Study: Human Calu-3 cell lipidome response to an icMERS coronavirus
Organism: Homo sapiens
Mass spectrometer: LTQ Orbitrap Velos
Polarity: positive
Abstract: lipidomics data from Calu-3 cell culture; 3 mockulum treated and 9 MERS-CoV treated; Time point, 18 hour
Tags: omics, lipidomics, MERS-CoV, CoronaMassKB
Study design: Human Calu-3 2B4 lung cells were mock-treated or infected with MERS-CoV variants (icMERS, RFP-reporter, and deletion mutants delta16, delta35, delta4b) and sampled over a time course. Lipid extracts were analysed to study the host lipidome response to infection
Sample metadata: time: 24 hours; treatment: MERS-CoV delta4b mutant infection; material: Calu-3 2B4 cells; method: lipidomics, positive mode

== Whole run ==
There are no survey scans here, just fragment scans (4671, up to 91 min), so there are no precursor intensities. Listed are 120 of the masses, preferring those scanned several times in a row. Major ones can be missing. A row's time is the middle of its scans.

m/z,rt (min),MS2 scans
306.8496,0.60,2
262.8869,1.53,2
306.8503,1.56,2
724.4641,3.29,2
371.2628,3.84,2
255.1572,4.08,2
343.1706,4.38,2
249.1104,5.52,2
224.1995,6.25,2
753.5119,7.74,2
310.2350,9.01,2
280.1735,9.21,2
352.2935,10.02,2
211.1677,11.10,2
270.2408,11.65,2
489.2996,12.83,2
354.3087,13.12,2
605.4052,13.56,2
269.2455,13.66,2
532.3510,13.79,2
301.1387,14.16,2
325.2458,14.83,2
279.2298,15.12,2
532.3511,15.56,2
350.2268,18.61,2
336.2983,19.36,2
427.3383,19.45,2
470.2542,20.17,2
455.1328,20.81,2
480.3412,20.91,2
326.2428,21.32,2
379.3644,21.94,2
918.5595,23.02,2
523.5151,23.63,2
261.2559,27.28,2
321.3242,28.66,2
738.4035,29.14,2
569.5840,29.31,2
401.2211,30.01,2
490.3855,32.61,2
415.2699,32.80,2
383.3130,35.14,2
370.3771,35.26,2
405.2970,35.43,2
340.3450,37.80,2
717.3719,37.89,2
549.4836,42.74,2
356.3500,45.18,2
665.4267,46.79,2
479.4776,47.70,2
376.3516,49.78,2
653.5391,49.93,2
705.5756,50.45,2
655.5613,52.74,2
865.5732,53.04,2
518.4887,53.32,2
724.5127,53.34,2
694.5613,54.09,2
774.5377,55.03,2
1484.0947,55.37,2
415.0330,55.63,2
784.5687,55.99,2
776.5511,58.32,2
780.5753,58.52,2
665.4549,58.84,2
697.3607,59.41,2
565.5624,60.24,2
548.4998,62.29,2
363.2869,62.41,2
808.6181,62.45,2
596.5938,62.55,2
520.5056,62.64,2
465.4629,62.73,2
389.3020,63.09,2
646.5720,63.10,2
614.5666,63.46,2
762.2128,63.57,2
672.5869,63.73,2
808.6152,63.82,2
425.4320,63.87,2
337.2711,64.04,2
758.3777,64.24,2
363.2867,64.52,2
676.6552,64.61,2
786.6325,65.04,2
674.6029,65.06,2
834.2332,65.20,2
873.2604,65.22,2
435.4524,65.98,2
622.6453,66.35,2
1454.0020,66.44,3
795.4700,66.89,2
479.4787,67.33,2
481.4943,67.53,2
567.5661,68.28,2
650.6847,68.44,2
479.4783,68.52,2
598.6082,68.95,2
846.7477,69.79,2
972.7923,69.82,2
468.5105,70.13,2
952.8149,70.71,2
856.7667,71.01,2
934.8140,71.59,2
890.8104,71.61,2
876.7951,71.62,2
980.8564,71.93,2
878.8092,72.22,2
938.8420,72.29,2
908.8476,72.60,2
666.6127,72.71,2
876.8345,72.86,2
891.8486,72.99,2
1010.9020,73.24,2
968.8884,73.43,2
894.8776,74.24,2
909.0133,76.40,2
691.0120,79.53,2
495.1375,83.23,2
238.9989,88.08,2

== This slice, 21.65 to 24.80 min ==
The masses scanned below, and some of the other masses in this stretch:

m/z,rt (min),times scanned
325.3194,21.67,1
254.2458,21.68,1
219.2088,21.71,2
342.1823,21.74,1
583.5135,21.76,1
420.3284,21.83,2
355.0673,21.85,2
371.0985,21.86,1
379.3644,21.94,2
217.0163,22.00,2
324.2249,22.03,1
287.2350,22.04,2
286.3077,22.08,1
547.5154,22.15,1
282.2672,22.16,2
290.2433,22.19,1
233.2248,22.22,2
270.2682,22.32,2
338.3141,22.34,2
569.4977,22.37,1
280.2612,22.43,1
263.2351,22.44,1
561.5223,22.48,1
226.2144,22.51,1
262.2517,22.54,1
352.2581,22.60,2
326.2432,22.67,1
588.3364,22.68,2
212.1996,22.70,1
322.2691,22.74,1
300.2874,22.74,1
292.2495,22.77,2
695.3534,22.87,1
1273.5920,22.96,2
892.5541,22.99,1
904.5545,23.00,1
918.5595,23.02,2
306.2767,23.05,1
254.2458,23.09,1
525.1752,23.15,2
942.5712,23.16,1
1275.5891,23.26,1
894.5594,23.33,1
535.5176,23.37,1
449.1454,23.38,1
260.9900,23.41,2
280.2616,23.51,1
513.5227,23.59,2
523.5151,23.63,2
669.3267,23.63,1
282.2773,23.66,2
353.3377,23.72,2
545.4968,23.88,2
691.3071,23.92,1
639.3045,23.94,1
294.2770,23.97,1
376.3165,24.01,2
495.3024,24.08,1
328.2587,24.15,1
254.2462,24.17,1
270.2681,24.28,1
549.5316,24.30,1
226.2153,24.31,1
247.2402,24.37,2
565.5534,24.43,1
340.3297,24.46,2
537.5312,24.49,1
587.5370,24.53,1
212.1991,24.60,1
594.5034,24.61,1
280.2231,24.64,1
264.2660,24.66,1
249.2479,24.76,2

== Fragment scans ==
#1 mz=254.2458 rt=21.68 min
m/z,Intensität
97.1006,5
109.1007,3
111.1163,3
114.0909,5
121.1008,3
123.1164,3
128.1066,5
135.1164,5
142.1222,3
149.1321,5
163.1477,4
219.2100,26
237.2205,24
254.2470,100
Ion C16H32NO+, likely [M+H]+ of C16H31NO; structure open. Class: Fatty Acyls.
Annotated peaks: 97.1006 = C7H13+; 109.1007 = C8H13+; 111.1163 = C8H15+; 114.0909 = C6H12NO+; 121.1008 = C9H13+; 123.1164 = C9H15+; 128.1066 = C7H14NO+; 135.1164 = C10H15+; 142.1222 = C8H16NO+; 219.2100 = C16H27+ loss of H2O + NH3; 237.2205 = C16H29O+ loss of NH3; 254.2470 = precursor

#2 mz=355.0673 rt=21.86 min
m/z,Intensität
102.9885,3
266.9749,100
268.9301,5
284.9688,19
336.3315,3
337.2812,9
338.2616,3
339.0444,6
Likely inorganic or metal-containing ion.

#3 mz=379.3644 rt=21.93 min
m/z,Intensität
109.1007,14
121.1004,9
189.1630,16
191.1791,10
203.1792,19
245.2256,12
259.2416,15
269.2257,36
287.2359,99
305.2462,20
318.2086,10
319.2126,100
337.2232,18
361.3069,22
Small ions: 121.1004 C9H13+, 109.1007 C8H13+.

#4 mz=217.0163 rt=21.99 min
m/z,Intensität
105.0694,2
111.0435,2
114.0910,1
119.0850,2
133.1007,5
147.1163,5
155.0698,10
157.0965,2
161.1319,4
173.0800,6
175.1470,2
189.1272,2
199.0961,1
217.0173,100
Small ions: 111.0435 C6H7O2+.

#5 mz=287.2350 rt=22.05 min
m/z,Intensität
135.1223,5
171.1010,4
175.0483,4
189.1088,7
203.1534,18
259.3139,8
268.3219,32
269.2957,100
Composition C20H31O+; not identified further. This scan alone may not settle the call. Some main peaks are unassigned, so the spectrum may be mixed.

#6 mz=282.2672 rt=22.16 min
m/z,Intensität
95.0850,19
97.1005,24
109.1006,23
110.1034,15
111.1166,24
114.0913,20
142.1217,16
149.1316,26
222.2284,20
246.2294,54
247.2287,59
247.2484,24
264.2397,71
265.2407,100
Mass differences fit NH3 to 265.2407.

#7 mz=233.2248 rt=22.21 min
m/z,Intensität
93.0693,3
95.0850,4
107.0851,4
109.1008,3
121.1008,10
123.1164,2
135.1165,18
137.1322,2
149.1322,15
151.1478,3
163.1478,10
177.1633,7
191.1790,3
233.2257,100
Composition C17H29+; not identified further.
Annotated peaks: 93.0693 = C7H9+; 95.0850 = C7H11+; 107.0851 = C8H11+; 109.1008 = C8H13+; 121.1008 = C9H13+; 123.1164 = C9H15+; 135.1165 = C10H15+ loss of C7H14; 137.1322 = C10H17+ loss of C7H12; 149.1322 = C11H17+ loss of C6H12; 151.1478 = C11H19+ loss of C6H10; 163.1478 = C12H19+ loss of C5H10; 177.1633 = C13H21+ loss of C4H8; 191.1790 = C14H23+ loss of C3H6; 233.2257 = precursor

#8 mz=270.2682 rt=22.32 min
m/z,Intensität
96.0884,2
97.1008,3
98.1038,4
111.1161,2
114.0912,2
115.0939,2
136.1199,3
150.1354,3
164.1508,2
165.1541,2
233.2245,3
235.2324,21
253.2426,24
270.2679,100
Mass differences fit NH3 to 253.2426, H2O + NH3 to 235.2324.

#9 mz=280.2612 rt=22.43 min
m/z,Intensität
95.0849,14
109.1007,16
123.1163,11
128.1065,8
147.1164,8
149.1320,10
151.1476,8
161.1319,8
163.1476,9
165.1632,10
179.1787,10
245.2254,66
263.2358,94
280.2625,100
Composition C18H34NO+; not identified further.
Annotated peaks: 95.0849 = C7H11+; 109.1007 = C8H13+; 123.1163 = C9H15+; 128.1065 = C7H14NO+; 147.1164 = C11H15+; 149.1320 = C11H17+; 151.1476 = C11H19+; 163.1476 = C12H19+; 165.1632 = C12H21+; 179.1787 = C13H23+; 245.2254 = C18H29+ loss of H2O + NH3; 263.2358 = C18H31O+ loss of NH3; 280.2625 = precursor

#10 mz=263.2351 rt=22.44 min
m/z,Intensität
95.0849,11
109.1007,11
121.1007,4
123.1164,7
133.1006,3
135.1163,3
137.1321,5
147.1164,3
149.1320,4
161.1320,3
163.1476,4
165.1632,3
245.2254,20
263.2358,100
Composition C18H31O+; not identified further.
Annotated peaks: 95.0849 = C7H11+; 109.1007 = C8H13+; 121.1007 = C9H13+; 123.1164 = C9H15+; 133.1006 = C10H13+; 135.1163 = C10H15+; 137.1321 = C10H17+; 147.1164 = C11H15+; 149.1320 = C11H17+; 161.1320 = C12H17+; 163.1476 = C12H19+; 165.1632 = C12H21+ loss of C6H10O; 245.2254 = C18H29+ loss of H2O; 263.2358 = precursor

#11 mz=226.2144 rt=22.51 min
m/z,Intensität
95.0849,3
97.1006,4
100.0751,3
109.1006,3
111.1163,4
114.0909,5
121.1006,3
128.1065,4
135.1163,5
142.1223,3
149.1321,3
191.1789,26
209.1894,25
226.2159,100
Composition C14H28NO+; not identified further.
Annotated peaks: 95.0849 = C7H11+; 97.1006 = C7H13+; 100.0751 = C5H10NO+; 109.1006 = C8H13+; 111.1163 = C8H15+; 114.0909 = C6H12NO+; 121.1006 = C9H13+; 128.1065 = C7H14NO+ loss of C7H14; 142.1223 = C8H16NO+ loss of C6H12; 149.1321 = C11H17+; 191.1789 = C14H23+ loss of H2O + NH3; 209.1894 = C14H25O+ loss of NH3; 226.2159 = precursor

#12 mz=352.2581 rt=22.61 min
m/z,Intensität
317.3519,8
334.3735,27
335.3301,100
Composition C22H35NNaO+; not identified further. This ion alone may not settle the call. Some main peaks are unassigned, so the spectrum may be mixed.

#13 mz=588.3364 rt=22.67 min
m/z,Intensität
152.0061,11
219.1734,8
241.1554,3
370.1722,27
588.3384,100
[M+Na]+ of C33H47N3O5, probably CC(C)(C)c1cc(Cn2c(=O)[nH]c(=O)n(Cc3cc(C(C)(C)C)c(O)c(C(C)(C)C)c3)c2=O)cc(C(C)(C)C)c1O. Class: Benzene and substituted derivatives.
Possible structures for C33H47N3O5 [M+Na]+ (probability): CC(C)(C)c1cc(Cn2c(=O)[nH]c(=O)n(Cc3cc(C(C)(C)C)c(O)c(C(C)(C)C)c3)c2=O)cc(C(C)(C)C)c1O: 75%; none of these: 25%
Annotated peaks: 152.0061 = C3H3N3NaO3+; 219.1734 = C15H23O+; 241.1554 = C15H22NaO+; 370.1722 = C18H25N3NaO4+; 588.3384 = precursor

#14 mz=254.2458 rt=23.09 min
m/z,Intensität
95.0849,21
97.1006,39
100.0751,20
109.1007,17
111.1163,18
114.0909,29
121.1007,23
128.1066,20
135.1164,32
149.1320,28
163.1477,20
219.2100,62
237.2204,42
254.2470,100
Ion C16H32NO+, likely [M+H]+ of C16H31NO; structure open. Class: Fatty Acyls.
Annotated peaks: 95.0849 = C7H11+; 97.1006 = C7H13+; 100.0751 = C5H10NO+; 109.1007 = C8H13+; 111.1163 = C8H15+; 114.0909 = C6H12NO+; 121.1007 = C9H13+; 128.1066 = C7H14NO+; 135.1164 = C10H15+; 219.2100 = C16H27+ loss of H2O + NH3; 237.2204 = C16H29O+ loss of NH3; 254.2470 = precursor

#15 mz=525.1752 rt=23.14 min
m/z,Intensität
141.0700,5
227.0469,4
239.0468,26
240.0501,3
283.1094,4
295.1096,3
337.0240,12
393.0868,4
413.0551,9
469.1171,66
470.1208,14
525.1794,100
Ion C29H25F4N2O3+, likely [M+H]+ of C29H24F4N2O3; structure open. This scan alone may not settle the call.
Possible structures for C29H24F4N2O3 [M+H]+ (probability): Imlunestrant, Oc1ccc2c3c(cnc2c1)-c1ccc(C(F)(F)F)cc1OC3c1ccc(OCCN2CC(CF)C2)cc1: 37%; none of these: 63%
Annotated peaks: 295.1096 = C17H15F4+; 469.1171 = C25H17F4N2O3+ loss of C4H8; 525.1794 = precursor

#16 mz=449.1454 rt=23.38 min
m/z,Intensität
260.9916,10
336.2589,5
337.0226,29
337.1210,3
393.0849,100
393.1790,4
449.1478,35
Candidate ion formulas, none certain: C20H25N4O6S+, score 0.45. Mass differences fit C4H8 to 393.0849.

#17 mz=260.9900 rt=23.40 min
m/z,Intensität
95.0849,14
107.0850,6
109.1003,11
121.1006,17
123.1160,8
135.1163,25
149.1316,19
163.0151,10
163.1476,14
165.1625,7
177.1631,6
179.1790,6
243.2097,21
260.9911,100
Mass differences fit H3PO4 to 163.0151.

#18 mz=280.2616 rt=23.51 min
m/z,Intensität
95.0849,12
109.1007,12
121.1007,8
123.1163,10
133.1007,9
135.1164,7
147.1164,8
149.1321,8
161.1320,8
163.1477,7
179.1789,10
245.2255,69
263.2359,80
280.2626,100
Composition C18H34NO+; not identified further.
Annotated peaks: 95.0849 = C7H11+; 109.1007 = C8H13+; 121.1007 = C9H13+; 123.1163 = C9H15+; 133.1007 = C10H13+; 135.1164 = C10H15+; 147.1164 = C11H15+; 149.1321 = C11H17+; 163.1477 = C12H19+; 179.1789 = C13H23+; 245.2255 = C18H29+ loss of H2O + NH3; 263.2359 = C18H31O+ loss of NH3; 280.2626 = precursor

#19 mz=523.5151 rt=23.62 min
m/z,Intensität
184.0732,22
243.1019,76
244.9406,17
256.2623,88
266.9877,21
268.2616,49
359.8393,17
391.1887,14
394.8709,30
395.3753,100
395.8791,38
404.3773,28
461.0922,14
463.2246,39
Tentative composition C33H67N2O2+. This scan alone may not settle the call.

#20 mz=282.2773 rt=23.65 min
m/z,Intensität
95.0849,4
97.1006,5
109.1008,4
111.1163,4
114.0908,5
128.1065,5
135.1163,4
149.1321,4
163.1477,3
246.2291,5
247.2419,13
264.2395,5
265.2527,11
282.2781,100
A weak lead: FA 18:1 amide, C18H35NO, [M+H]+.
Annotated peaks: 95.0849 = C7H11+; 97.1006 = C7H13+; 109.1008 = C8H13+; 111.1163 = C8H15+; 114.0908 = C6H12NO+; 128.1065 = C7H14NO+; 135.1163 = C10H15+; 149.1321 = C11H17+; 247.2419 = C18H31+ loss of H2O + NH3; 265.2527 = C18H33O+ loss of NH3; 282.2781 = precursor

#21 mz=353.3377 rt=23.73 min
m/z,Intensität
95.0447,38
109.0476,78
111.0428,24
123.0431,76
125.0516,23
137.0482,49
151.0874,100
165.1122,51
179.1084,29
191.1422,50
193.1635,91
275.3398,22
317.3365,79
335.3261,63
Composition C23H45O2+; not identified further. This scan alone may not settle the call. Some main peaks are unassigned, so the spectrum may be mixed.

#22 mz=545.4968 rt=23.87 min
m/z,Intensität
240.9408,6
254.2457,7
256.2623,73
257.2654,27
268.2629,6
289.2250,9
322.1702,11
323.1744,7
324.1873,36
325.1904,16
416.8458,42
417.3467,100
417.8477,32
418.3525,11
Tentative composition C33H66N2NaO2+. This ion alone may not settle the call.

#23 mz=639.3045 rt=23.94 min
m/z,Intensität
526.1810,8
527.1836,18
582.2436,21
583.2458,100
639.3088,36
Candidate ion formulas, none certain: C43H43O5+, score 0.08. Mass differences fit C4H8 to 583.2458.

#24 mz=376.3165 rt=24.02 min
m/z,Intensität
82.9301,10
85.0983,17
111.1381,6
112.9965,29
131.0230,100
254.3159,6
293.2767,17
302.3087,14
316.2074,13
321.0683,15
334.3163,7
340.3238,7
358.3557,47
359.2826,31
Tentative composition C22H43NNaO2+. This ion alone may not settle the call.

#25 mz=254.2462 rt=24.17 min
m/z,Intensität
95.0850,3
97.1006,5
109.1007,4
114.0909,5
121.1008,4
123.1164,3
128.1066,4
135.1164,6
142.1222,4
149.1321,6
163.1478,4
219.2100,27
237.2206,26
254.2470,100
Ion C16H32NO+, likely [M+H]+ of C16H31NO; structure open.
Annotated peaks: 95.0850 = C7H11+; 97.1006 = C7H13+; 109.1007 = C8H13+; 114.0909 = C6H12NO+; 121.1008 = C9H13+; 123.1164 = C9H15+; 128.1066 = C7H14NO+; 135.1164 = C10H15+; 142.1222 = C8H16NO+; 219.2100 = C16H27+ loss of H2O + NH3; 237.2206 = C16H29O+ loss of NH3; 254.2470 = precursor

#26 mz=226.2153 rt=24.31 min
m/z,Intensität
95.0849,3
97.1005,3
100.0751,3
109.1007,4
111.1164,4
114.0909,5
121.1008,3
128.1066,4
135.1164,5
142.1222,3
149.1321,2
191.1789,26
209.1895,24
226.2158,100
Composition C14H28NO+; not identified further.
Annotated peaks: 95.0849 = C7H11+; 97.1005 = C7H13+; 100.0751 = C5H10NO+; 109.1007 = C8H13+; 111.1164 = C8H15+; 114.0909 = C6H12NO+; 121.1008 = C9H13+; 128.1066 = C7H14NO+ loss of C7H14; 142.1222 = C8H16NO+ loss of C6H12; 149.1321 = C11H17+; 191.1789 = C14H23+ loss of H2O + NH3; 209.1895 = C14H25O+ loss of NH3; 226.2158 = precursor

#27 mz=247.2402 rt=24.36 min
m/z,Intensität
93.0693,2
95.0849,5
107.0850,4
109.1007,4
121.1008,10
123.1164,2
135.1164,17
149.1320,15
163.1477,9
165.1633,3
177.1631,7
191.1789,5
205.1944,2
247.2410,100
Composition C18H31+; not identified further.
Annotated peaks: 93.0693 = C7H9+; 95.0849 = C7H11+; 107.0850 = C8H11+; 109.1007 = C8H13+; 121.1008 = C9H13+; 123.1164 = C9H15+; 135.1164 = C10H15+; 149.1320 = C11H17+ loss of C7H14; 163.1477 = C12H19+ loss of C6H12; 165.1633 = C12H21+ loss of C6H10; 177.1631 = C13H21+ loss of C5H10; 191.1789 = C14H23+ loss of C4H8; 205.1944 = C15H25+ loss of C3H6; 247.2410 = precursor

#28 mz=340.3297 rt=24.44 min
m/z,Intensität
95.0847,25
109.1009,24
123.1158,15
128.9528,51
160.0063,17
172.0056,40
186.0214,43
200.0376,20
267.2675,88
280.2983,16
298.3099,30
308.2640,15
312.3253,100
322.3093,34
Small ions: 123.1158 C9H15+, 109.1009 C8H13+, 95.0847 C7H11+.

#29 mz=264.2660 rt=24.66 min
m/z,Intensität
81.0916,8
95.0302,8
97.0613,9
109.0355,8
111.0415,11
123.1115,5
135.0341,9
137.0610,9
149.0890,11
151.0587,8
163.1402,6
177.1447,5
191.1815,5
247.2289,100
Tentative composition C18H34N+. This ion alone may not settle the call.

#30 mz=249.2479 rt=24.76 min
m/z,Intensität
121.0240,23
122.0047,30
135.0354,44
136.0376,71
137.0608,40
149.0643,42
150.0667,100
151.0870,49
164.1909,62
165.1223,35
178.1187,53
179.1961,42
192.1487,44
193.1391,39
Unknown.

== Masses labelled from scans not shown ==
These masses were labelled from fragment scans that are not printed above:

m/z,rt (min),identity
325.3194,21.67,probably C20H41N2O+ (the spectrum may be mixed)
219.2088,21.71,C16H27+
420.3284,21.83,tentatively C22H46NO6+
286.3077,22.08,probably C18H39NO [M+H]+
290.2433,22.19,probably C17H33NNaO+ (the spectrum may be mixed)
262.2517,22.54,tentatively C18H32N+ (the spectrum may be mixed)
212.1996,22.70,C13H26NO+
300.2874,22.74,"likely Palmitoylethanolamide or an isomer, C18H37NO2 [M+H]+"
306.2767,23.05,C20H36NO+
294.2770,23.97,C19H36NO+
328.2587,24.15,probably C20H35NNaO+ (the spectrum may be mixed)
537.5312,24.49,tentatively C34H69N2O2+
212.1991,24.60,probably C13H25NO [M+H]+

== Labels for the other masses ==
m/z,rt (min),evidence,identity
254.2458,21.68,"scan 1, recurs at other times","probably C16H31NO [M+H]+ (perhaps background, or a peak's tail)"
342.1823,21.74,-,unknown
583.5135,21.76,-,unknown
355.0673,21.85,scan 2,probably an inorganic or metal-containing ion
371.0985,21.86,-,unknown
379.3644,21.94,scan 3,unknown
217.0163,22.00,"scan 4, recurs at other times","unknown (perhaps background, or a peak's tail)"
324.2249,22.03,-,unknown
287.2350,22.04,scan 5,probably C20H31O+ (the spectrum may be mixed)
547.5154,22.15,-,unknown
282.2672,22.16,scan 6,unknown
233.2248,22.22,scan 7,C17H29+
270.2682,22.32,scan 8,unknown
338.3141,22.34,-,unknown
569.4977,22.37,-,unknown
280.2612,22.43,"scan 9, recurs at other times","C18H34NO+ (perhaps background, or a peak's tail)"
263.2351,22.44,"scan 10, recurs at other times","C18H31O+ (perhaps background, or a peak's tail)"
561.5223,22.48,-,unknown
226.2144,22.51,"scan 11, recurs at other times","C14H28NO+ (perhaps background, or a peak's tail)"
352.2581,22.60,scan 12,probably C22H35NNaO+ (the spectrum may be mixed)
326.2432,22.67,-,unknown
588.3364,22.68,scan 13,"likely CC(C)(C)c1cc(Cn2c(=O)[nH]c(=O)n(Cc3cc(C(C)(C)C)c(O)c(C(C)(C)C)c3)c2=O)cc(C(C)(C)C)c1O, C33H47N3O5 [M+Na]+, usually a lab contaminant"
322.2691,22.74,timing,probably [M+Na]+ of the molecule that gives 300.2874 (likely Palmitoylethanolamide or an isomer)
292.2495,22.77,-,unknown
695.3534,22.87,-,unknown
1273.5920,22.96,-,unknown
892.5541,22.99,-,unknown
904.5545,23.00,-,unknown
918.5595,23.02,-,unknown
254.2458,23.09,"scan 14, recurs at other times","probably C16H31NO [M+H]+ (perhaps background, or a peak's tail)"
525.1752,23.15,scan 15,probably C29H24F4N2O3 [M+H]+
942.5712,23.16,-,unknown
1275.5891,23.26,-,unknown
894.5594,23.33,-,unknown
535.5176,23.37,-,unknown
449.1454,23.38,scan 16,unknown
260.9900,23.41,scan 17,unknown
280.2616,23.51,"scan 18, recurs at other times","C18H34NO+ (perhaps background, or a peak's tail)"
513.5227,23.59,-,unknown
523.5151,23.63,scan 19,tentatively C33H67N2O2+
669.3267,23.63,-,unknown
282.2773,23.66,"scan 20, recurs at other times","tentatively FA 18:1 amide, C18H35NO [M+H]+, usually a lab contaminant (perhaps background, or a peak's tail)"
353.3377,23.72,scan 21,probably C23H45O2+ (the spectrum may be mixed)
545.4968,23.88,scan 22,tentatively C33H66N2NaO2+
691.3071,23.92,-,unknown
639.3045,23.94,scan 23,unknown
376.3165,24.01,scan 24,tentatively C22H43NNaO2+
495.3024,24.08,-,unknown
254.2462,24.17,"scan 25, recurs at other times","probably C16H31NO [M+H]+ (perhaps background, or a peak's tail)"
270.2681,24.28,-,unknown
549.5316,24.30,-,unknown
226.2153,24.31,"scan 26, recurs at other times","C14H28NO+ (perhaps background, or a peak's tail)"
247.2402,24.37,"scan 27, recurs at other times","C18H31+ (perhaps background, or a peak's tail)"
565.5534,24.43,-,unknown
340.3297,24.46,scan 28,unknown
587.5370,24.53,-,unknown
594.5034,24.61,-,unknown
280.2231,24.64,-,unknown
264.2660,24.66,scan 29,tentatively C18H34N+
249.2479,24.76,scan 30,unknown

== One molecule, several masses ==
- At 22.74 min, 2 masses probably come from one molecule, likely Palmitoylethanolamide or an isomer (C18H37NO2): 300.2874 [M+H]+ and 322.2691 [M+Na]+.